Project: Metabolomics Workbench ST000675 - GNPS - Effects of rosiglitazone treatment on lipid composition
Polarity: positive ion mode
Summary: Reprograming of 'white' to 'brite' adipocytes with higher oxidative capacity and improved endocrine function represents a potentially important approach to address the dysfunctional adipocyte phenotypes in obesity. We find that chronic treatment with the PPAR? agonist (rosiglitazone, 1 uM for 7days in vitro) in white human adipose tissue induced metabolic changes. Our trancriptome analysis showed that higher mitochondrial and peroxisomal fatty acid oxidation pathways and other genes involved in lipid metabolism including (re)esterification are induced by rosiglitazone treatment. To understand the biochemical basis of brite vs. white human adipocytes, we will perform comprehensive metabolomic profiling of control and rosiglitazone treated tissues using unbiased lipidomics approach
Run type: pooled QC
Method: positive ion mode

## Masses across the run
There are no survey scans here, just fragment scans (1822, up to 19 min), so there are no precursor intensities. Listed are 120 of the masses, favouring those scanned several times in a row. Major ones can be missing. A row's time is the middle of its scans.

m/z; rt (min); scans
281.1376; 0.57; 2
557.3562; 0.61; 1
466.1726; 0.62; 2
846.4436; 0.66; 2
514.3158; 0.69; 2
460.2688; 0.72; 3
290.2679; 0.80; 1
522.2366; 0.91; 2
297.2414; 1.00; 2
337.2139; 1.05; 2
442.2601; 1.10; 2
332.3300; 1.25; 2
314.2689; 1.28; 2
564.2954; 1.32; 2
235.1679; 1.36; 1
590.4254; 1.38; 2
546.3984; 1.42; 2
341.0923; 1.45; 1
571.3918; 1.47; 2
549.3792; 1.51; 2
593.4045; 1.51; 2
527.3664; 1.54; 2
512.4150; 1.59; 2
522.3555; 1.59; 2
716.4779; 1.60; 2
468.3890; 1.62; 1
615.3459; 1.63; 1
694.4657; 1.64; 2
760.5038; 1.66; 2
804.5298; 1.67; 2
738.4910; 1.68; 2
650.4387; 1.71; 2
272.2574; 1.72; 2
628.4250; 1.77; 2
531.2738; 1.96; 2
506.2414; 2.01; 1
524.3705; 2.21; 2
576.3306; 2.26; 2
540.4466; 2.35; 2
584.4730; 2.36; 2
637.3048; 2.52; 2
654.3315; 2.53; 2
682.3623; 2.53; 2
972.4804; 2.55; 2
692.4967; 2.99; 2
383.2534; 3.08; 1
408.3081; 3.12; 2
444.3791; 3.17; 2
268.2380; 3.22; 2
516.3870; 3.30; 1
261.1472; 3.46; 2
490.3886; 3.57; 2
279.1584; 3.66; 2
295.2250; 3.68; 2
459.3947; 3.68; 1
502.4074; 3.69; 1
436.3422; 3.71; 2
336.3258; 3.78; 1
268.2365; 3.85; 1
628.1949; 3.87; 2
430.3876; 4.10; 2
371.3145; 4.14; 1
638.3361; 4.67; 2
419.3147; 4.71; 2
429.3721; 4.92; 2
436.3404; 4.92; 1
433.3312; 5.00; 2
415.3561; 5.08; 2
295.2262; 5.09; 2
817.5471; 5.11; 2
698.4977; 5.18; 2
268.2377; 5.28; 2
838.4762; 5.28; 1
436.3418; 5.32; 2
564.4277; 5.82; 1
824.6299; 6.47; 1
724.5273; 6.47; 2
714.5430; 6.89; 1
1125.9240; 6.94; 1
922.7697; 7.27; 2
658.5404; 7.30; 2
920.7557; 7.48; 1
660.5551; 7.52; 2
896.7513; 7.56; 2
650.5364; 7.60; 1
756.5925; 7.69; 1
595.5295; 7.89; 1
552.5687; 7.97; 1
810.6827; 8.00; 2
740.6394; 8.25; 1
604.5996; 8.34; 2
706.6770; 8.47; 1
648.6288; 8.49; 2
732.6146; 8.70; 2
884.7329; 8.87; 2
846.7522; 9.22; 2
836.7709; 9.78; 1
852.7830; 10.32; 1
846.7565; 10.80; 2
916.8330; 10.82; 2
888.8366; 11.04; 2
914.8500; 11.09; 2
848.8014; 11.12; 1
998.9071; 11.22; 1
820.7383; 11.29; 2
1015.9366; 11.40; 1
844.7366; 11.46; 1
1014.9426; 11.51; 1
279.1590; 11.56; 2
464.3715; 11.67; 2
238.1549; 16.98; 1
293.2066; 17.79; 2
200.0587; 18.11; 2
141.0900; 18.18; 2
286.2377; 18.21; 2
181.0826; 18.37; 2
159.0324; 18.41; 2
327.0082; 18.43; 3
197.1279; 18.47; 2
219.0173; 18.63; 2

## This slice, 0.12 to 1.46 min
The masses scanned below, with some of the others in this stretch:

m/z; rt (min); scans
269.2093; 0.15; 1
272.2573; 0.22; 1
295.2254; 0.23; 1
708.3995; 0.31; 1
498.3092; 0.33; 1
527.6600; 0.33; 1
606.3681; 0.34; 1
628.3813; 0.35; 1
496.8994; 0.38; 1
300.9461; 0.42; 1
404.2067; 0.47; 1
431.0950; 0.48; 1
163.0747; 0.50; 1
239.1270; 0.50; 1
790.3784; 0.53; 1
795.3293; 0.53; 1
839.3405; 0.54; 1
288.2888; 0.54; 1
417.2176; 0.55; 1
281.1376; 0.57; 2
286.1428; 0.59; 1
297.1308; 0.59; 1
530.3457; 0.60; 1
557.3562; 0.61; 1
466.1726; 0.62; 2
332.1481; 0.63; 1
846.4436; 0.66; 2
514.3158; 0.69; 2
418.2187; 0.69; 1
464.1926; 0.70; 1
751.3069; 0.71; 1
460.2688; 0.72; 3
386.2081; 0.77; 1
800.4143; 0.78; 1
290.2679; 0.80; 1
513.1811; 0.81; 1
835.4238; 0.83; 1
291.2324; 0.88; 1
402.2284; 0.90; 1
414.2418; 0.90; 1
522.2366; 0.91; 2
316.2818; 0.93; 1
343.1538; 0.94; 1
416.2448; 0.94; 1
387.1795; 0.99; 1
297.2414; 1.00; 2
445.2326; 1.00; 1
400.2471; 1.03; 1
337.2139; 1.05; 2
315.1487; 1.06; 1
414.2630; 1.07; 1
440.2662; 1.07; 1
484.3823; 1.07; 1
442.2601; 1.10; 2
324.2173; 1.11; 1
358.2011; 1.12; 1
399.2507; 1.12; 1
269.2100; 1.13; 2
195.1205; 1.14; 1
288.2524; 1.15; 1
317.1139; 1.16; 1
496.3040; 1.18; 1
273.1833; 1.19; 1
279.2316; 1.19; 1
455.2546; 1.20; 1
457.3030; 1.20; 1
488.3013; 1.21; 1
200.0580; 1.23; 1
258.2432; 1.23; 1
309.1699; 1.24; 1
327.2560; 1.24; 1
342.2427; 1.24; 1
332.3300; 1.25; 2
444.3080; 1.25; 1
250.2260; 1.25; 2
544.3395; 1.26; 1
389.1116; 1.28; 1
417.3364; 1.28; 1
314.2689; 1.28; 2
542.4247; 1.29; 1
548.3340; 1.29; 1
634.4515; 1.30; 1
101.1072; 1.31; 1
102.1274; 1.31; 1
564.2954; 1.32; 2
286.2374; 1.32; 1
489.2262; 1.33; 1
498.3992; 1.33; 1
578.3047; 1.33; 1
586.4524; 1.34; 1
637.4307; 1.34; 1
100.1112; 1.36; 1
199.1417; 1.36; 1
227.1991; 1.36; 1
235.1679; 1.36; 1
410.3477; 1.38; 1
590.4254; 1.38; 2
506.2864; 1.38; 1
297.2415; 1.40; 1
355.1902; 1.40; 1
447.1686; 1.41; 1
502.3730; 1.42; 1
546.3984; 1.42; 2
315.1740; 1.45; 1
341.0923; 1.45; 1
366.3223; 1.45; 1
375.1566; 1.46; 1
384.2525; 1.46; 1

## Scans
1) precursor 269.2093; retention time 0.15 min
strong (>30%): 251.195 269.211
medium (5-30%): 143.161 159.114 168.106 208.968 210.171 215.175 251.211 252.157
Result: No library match. Formula: undetermined.

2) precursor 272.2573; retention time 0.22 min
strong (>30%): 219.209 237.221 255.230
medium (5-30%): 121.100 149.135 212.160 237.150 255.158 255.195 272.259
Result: Ion formula probably C16H34NO2+. This ion alone may not settle the call. Confidence 0.72.
Peaks: 121.100 C9H13+; 219.209 C16H27+ (loss of 2 H2O + NH3); 237.221 C16H29O+ (loss of H2O + NH3); 255.230 C16H31O2+ (loss of NH3); 272.259 C16H34NO2+ precursor

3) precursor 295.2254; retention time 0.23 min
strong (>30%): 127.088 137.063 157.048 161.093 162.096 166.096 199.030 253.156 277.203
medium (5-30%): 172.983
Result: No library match. Formula: undetermined.

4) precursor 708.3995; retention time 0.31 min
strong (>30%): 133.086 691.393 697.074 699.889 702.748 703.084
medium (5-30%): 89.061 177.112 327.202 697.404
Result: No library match. Formula: undetermined. Small ions: 89.061 C4H9O2+. Commonly read as 89.061 (polyethylene glycol unit), though other structures fit.

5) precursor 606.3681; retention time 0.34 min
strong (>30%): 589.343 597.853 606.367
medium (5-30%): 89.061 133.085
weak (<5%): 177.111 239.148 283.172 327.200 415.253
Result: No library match. Formula: undetermined. Mass differences fit NH3 to 589.343. Small ions: 89.061 C4H9O2+.

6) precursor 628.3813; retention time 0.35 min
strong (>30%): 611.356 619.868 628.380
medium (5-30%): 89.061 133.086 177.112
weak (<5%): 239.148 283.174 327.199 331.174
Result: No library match. Formula: undetermined. Mass differences fit NH3 to 611.356. Small ions: 89.061 C4H9O2+.

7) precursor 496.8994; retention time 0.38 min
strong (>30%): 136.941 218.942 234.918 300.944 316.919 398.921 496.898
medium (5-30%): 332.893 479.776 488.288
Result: Reads as inorganic or metal-containing ion. Confidence 0.80.

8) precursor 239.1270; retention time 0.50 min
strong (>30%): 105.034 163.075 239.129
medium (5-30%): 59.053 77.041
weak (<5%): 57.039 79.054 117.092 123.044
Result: Ion C13H19O4+, likely [M+H]+ of C13H18O4; structure open. Confidence 0.98. Class: Benzene and substituted derivatives.
Peaks: 105.034 C7H5O+ (loss of C6H14O3); 163.075 C10H11O2+ (loss of C3H8O2); 239.129 C13H19O4+ precursor

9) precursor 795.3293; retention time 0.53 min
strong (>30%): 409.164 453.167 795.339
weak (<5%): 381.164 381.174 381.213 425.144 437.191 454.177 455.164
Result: The ion is C44H52NaO12+. Confidence 0.96.
Chance of each structure for C22H26O6 [2M+Na]+: 0.10 eudesmin, COc1ccc(C2OCC3C(c4ccc(OC)c(OC)c4)OCC23)cc1OC; 0.04 (+)Gomisin-M2, COc1cc2c(c(OC)c1OC)-c1c(cc3c(c1O)OCO3)CC(C)C(C)C2; 0.03 Schisanhenol B, COc1cc2c(c(O)c1OC)-c1c(cc3c(c1OC)OCO3)CC(C)C(C)C2; 0.83 something else

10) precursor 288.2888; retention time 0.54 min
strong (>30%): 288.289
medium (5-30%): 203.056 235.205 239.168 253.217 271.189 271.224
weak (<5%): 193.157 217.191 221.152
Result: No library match. Formula: undetermined.

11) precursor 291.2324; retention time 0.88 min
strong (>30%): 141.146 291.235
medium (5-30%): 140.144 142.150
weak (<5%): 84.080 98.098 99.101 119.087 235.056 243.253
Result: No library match. Formula: undetermined. Small ions: 140.144 C9H18N+, 84.080 C5H10N+.

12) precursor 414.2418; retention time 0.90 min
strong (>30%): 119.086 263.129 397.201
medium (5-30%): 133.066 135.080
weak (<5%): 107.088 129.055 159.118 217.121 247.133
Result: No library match. Ranked ion formulas (unconfirmed): C20H36N3O4S+, score 0.19. Small ions: 119.086 C9H11+.

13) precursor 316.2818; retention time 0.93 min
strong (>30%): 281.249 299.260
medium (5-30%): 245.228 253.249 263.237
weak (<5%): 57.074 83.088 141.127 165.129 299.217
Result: Ion C18H38NO3+, likely [M+NH4]+ of C18H34O3; structure open. Confidence 0.98. Class: Fatty Acyls.
Chance of each structure for C18H34O3 [M+NH4]+: 0.19 10-Oxooctadecanoic acid, CCCCCCCCC(=O)CCCCCCCCC(=O)O; 0.13 FA 18:1+1O, CCCCCCCCC1OC1CCCCCCCC(=O)O; 0.10 9-Oxooctadecanoic acid, CCCCCCCCCC(=O)CCCCCCCC(=O)O; 0.03 8-oxo-octadecanoic acid, CCCCCCCCCCC(=O)CCCCCCC(=O)O; 0.03 12-Oxooctadecanoic acid, CCCCCCC(=O)CCCCCCCCCCC(=O)O; 0.52 something else
Peaks: 245.228 C18H29+; 263.237 C18H31O+ (loss of 2 H2O + NH3); 281.249 C18H33O2+ (loss of H2O + NH3); 299.260 C18H35O3+ (loss of NH3)

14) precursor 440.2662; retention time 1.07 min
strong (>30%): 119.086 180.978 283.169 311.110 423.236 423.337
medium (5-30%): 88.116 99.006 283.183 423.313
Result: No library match. Formula: undetermined. Small ions: 119.086 C9H11+.

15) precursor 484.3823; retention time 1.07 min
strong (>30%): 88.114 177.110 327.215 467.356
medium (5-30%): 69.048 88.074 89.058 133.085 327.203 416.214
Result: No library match. Formula: undetermined. Mass differences fit NH3 to 467.356. Small ions: 89.058 C4H9O2+. Commonly read as 89.058 (polyethylene glycol unit), though other structures fit.

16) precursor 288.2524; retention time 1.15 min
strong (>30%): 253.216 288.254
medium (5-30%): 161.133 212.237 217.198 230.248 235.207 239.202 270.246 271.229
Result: The ion is C16H34NO3+. Confidence 0.98.
Peaks: 212.237 C14H30N+ (loss of C2H4O3); 230.248 C14H32NO+ (loss of C2H2O2); 235.207 C16H27O+ (loss of 2 H2O + NH3); 239.202 C15H27O2+; 253.216 C16H29O2+ (loss of H2O + NH3); 271.229 C16H31O3+ (loss of NH3); 288.254 C16H34NO3+ precursor

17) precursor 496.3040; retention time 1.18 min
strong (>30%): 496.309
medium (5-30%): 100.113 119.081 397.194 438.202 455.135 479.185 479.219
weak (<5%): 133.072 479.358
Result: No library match. Formula: undetermined. Small ions: 119.081 C4H11N2O2+, 100.113 C6H14N+.

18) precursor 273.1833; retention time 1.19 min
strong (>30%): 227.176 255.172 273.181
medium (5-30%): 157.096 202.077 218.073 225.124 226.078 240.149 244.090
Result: Ion formula probably C18H25O2+.

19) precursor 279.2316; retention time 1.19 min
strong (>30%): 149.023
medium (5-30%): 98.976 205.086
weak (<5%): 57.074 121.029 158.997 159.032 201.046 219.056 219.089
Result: Ion formula probably C18H31O2+. Possibly formed in the source. Much of the strong signal is not assigned to this ion.

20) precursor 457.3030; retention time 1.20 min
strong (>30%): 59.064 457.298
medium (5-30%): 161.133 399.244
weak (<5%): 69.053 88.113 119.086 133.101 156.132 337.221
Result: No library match. Formula: undetermined. Small ions: 161.133 C12H17+, 119.086 C9H11+, 88.113 C5H14N+.

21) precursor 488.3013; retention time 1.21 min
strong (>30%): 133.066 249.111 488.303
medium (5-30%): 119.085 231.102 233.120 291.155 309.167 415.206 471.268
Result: Ion formula probably C28H42NO6+. Confidence 0.67.
Peaks: 119.085 C9H11+; 133.066 C9H9O+; 231.102 C14H15O3+; 249.111 C14H17O4+; 488.303 C28H42NO6+ precursor

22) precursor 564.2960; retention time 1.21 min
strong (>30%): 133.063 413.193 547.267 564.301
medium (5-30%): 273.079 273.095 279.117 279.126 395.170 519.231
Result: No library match. Ranked ion formulas (unconfirmed): C28H47NNaO7S+, score 0.32.

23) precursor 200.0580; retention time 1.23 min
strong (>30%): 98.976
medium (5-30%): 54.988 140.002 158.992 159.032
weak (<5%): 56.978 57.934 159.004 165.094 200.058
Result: Likely calcium adduct ion: CaC7H14NO3+. Confidence 0.58.

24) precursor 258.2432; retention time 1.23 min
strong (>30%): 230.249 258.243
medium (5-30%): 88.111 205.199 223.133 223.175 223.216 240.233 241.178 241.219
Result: Ion C15H32NO2+, likely [M+H]+ of C15H31NO2; structure open.

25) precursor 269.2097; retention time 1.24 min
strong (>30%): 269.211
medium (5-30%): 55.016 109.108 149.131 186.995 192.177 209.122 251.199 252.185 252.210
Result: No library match. Formula: undetermined. Mass differences fit NH3 to 252.185, H2O to 251.199.

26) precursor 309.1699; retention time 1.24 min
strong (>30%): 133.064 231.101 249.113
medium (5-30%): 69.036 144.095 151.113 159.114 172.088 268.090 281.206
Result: Ion C17H25O5+, likely [M+H]+ of C17H24O5; structure open. Confidence 0.83.
Peaks: 133.064 C9H9O+ (loss of C8H16O4); 151.113 C10H15O+ (loss of C7H10O4); 231.101 C14H15O3+; 249.113 C14H17O4+ (loss of C3H8O)

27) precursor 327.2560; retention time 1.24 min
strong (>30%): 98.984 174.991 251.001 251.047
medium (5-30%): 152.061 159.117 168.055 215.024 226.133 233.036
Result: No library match. Formula: undetermined.

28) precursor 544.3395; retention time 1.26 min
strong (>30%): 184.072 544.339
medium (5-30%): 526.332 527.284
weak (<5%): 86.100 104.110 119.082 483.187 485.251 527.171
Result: Probably LPC 20:4, C28H50NO7P, as [M+H]+. This scan alone may not settle the call. Confidence 0.74.
Peaks: 526.332 C28H49NO6P+ (loss of H2O); 544.339 C28H51NO7P+ precursor

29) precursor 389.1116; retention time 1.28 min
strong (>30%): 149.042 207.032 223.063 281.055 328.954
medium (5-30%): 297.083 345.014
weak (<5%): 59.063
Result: Reads as siloxane background ion. Confidence 0.95.

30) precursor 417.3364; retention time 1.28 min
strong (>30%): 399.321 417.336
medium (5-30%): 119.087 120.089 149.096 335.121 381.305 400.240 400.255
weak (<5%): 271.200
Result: The ion is C27H45O3+.

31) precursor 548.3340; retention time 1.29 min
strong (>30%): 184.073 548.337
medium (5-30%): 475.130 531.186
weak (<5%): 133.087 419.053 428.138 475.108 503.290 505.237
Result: Ion formula probably C27H51NO8P+. This scan alone may not settle the call. Confidence 0.81.
Peaks: 184.073 C5H15NO4P+; 548.337 C27H51NO8P+ precursor

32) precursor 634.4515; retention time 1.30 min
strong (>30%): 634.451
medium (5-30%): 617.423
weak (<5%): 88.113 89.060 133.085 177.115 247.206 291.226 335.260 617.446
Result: Tentatively Nonoxynol-9, CCCCCCCCCc1ccc(OCCOCCOCCOCCOCCOCCOCCOCCOCCO)cc1 (C33H60O10, [M+NH4]+). Confidence 0.63. Class: Phenol ethers.
Chance of each structure for C33H60O10 [M+NH4]+: 0.63 Nonoxynol-9, CCCCCCCCCc1ccc(OCCOCCOCCOCCOCCOCCOCCOCCOCCO)cc1; 0.07 CCC(C)CCC(CC)c1ccc(OCCOCCOCCOCCOCCOCCOCCOCCOCCO)cc1; 0.06 CCC(C)CC(C)(CC)c1ccc(OCCOCCOCCOCCOCCOCCOCCOCCOCCO)cc1; 0.04 CCCCCCC(C)(C)c1ccc(OCCOCCOCCOCCOCCOCCOCCOCCOCCO)cc1; 0.20 something else
Peaks: 89.060 C4H9O2+; 133.085 C6H13O3+; 247.206 C17H27O+; 335.260 C21H35O3+; 617.423 C33H61O10+ (loss of NH3); 634.451 C33H64NO10+ precursor

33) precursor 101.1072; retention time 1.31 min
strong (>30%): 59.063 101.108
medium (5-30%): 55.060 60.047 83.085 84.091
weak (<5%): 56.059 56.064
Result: Ion formula probably C5H13N2+. This spectrum alone may not be enough to confirm it.

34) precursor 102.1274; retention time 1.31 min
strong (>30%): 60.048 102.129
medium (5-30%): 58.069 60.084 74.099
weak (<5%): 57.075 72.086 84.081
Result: Ion formula probably C6H16N+.

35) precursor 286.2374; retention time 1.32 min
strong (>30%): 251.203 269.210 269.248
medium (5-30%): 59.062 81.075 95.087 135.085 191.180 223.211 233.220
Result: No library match. Formula: undetermined. Mass differences fit NH3 to 269.210. Small ions: 95.087 C7H11+.

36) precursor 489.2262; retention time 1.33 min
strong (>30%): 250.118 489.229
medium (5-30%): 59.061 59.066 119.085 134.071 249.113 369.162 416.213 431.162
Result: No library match. Formula: undetermined. Small ions: 59.061 C2H7N2+.

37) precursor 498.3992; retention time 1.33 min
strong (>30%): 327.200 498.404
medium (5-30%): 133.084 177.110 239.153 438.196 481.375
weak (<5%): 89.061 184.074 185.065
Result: The ion is C25H56NO8+. Confidence 0.98. Class: Organooxygen compounds.
Peaks: 185.065 C5H13O7+; 327.200 C14H31O8+ (loss of C11H25N); 481.375 C25H53O8+ (loss of NH3); 498.404 C25H56NO8+ precursor

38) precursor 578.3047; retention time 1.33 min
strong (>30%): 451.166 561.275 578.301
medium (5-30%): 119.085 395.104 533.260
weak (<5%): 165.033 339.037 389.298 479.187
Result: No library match. Ranked ion formulas (unconfirmed): C33H44N3O4S+, score 0.36.

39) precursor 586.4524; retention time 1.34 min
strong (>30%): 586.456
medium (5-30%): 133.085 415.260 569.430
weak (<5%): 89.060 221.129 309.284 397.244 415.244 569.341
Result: [M+NH4]+ of C29H60O10; a weak lead is CCCCCCCCCCCOCCOCCOCCOCCOCCOCCOCCOCCOCCO or something close to it. Confidence 0.50. Class: Organooxygen compounds.
Peaks: 89.060 C4H9O2+; 133.085 C6H13O3+; 569.430 C29H61O10+ (loss of NH3); 586.456 C29H64NO10+ precursor

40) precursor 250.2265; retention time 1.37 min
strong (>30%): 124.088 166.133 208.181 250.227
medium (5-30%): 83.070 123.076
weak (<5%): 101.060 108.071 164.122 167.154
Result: Ion C15H28N3+, likely [M+H]+ of C15H27N3; structure open. Confidence 0.86.
Peaks: 124.088 C6H10N3+ (loss of C9H18); 166.133 C9H16N3+ (loss of C6H12); 167.154 C10H19N2+ (loss of C5H9N); 208.181 C12H22N3+ (loss of C3H6); 250.227 C15H28N3+ precursor

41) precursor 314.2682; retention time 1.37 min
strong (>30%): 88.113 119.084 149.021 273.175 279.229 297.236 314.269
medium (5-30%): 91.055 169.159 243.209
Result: Ion formula probably C18H36NO3+. This scan alone may not settle the call.

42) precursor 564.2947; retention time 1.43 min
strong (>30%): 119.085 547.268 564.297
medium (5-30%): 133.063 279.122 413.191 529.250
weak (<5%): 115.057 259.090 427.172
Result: Ion formula probably C33H42NO7+. Confidence 0.57.
Peaks: 119.085 C9H11+; 279.122 C15H19O5+; 547.268 C33H39O7+ (loss of NH3); 564.297 C33H42NO7+ precursor

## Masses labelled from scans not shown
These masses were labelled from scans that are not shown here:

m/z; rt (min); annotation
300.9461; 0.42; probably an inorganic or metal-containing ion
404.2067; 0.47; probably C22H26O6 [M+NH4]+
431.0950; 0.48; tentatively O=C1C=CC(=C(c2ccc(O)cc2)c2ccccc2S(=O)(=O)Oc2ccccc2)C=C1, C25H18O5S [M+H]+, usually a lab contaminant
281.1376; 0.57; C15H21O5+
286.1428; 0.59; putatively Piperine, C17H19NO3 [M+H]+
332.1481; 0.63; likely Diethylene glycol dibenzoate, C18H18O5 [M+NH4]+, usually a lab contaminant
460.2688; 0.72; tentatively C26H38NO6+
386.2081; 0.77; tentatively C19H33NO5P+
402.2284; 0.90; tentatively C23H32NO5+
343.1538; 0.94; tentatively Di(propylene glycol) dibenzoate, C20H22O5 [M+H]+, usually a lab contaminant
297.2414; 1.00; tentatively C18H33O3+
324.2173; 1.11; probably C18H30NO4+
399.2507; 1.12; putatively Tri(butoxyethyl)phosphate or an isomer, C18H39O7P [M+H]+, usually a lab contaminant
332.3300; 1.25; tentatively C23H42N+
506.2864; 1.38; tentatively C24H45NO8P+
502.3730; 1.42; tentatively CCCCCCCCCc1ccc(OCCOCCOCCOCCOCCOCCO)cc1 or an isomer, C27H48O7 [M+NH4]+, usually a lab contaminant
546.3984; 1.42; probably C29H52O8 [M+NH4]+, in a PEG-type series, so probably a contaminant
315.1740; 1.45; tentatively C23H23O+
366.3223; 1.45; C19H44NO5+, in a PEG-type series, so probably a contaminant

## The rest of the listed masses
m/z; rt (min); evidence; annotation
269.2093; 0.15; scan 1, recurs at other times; no label (perhaps background, or a peak's tail)
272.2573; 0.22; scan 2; tentatively C16H34NO2+
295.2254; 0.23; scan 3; no label
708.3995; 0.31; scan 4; no label
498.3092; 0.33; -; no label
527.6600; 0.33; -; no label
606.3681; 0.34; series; likely a PEG-type polymer or detergent, in a series 44.026 Da apart in neutral mass
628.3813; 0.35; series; likely a PEG-type polymer or detergent, in a series 44.026 Da apart in neutral mass
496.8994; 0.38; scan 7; probably an inorganic or metal-containing ion
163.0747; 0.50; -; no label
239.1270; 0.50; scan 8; probably C13H18O4 [M+H]+
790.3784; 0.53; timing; probably [2M+NH4]+ of the molecule that gives 404.2067 (C22H26O6)
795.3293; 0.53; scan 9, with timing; probably [2M+Na]+ of the molecule that gives 404.2067 (C22H26O6)
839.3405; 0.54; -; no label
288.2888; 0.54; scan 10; no label
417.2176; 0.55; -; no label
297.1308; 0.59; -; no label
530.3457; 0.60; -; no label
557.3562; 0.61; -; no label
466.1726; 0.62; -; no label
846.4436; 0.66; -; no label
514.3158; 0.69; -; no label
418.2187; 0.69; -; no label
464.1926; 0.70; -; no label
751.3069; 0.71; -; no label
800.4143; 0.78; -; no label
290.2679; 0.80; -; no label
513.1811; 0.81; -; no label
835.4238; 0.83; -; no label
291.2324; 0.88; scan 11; no label
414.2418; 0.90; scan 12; no label
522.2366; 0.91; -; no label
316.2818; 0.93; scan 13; probably C18H34O3 [M+NH4]+
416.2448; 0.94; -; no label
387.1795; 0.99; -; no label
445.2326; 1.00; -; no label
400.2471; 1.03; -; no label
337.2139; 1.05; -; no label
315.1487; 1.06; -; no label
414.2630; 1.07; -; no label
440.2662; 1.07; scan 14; no label
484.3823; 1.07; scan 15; no label
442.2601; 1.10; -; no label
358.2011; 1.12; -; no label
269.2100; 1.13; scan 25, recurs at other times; no label (perhaps background, or a peak's tail)
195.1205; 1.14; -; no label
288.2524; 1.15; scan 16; C16H34NO3+
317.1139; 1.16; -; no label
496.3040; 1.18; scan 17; no label
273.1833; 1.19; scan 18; tentatively C18H25O2+
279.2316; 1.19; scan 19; tentatively C18H31O2+ (the spectrum may be mixed)
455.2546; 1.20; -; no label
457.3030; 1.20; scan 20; no label
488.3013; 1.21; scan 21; tentatively C28H42NO6+
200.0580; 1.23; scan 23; probably a calcium adduct ion
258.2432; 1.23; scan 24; probably C15H31NO2 [M+H]+
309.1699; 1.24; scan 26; probably C17H24O5 [M+H]+
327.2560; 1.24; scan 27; no label
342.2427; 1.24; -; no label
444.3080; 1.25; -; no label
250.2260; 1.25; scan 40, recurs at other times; probably C15H27N3 [M+H]+ (perhaps background, or a peak's tail)
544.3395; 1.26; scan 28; likely LPC 20:4, C28H50NO7P [M+H]+
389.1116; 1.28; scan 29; probably a siloxane background ion
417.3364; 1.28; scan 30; probably C27H45O3+
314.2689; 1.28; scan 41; tentatively C18H36NO3+
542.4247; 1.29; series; likely a PEG-type polymer or detergent, in a series 44.026 Da apart in neutral mass
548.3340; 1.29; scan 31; tentatively C27H51NO8P+
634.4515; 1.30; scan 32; tentatively Nonoxynol-9, C33H60O10 [M+NH4]+, usually a lab contaminant
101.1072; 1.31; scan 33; tentatively C5H13N2+
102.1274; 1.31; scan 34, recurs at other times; tentatively C6H16N+ (perhaps background, or a peak's tail)
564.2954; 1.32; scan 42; tentatively C33H42NO7+
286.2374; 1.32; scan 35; no label
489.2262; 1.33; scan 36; no label
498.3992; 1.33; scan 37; C25H56NO8+, in a PEG-type series, so probably a contaminant
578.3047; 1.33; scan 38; no label
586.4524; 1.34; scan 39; tentatively CCCCCCCCCCCOCCOCCOCCOCCOCCOCCOCCOCCOCCO or an isomer, C29H60O10 [M+NH4]+, usually a lab contaminant
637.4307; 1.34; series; likely a PEG-type polymer or detergent, in a series 44.026 Da apart in neutral mass
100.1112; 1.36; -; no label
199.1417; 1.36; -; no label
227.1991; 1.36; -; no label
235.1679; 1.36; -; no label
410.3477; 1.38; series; likely a PEG-type polymer or detergent, in a series 44.026 Da apart in neutral mass
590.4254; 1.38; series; likely a PEG-type polymer or detergent, in a series 44.026 Da apart in neutral mass
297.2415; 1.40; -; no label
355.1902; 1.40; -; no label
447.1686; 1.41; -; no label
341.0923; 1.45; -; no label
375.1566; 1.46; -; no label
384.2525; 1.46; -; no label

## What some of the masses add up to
- At 0.47 min, 3 masses probably come from one molecule, C22H26O6: 404.2067 [M+NH4]+, 795.3293 [2M+Na]+ and 790.3784 [2M+NH4]+.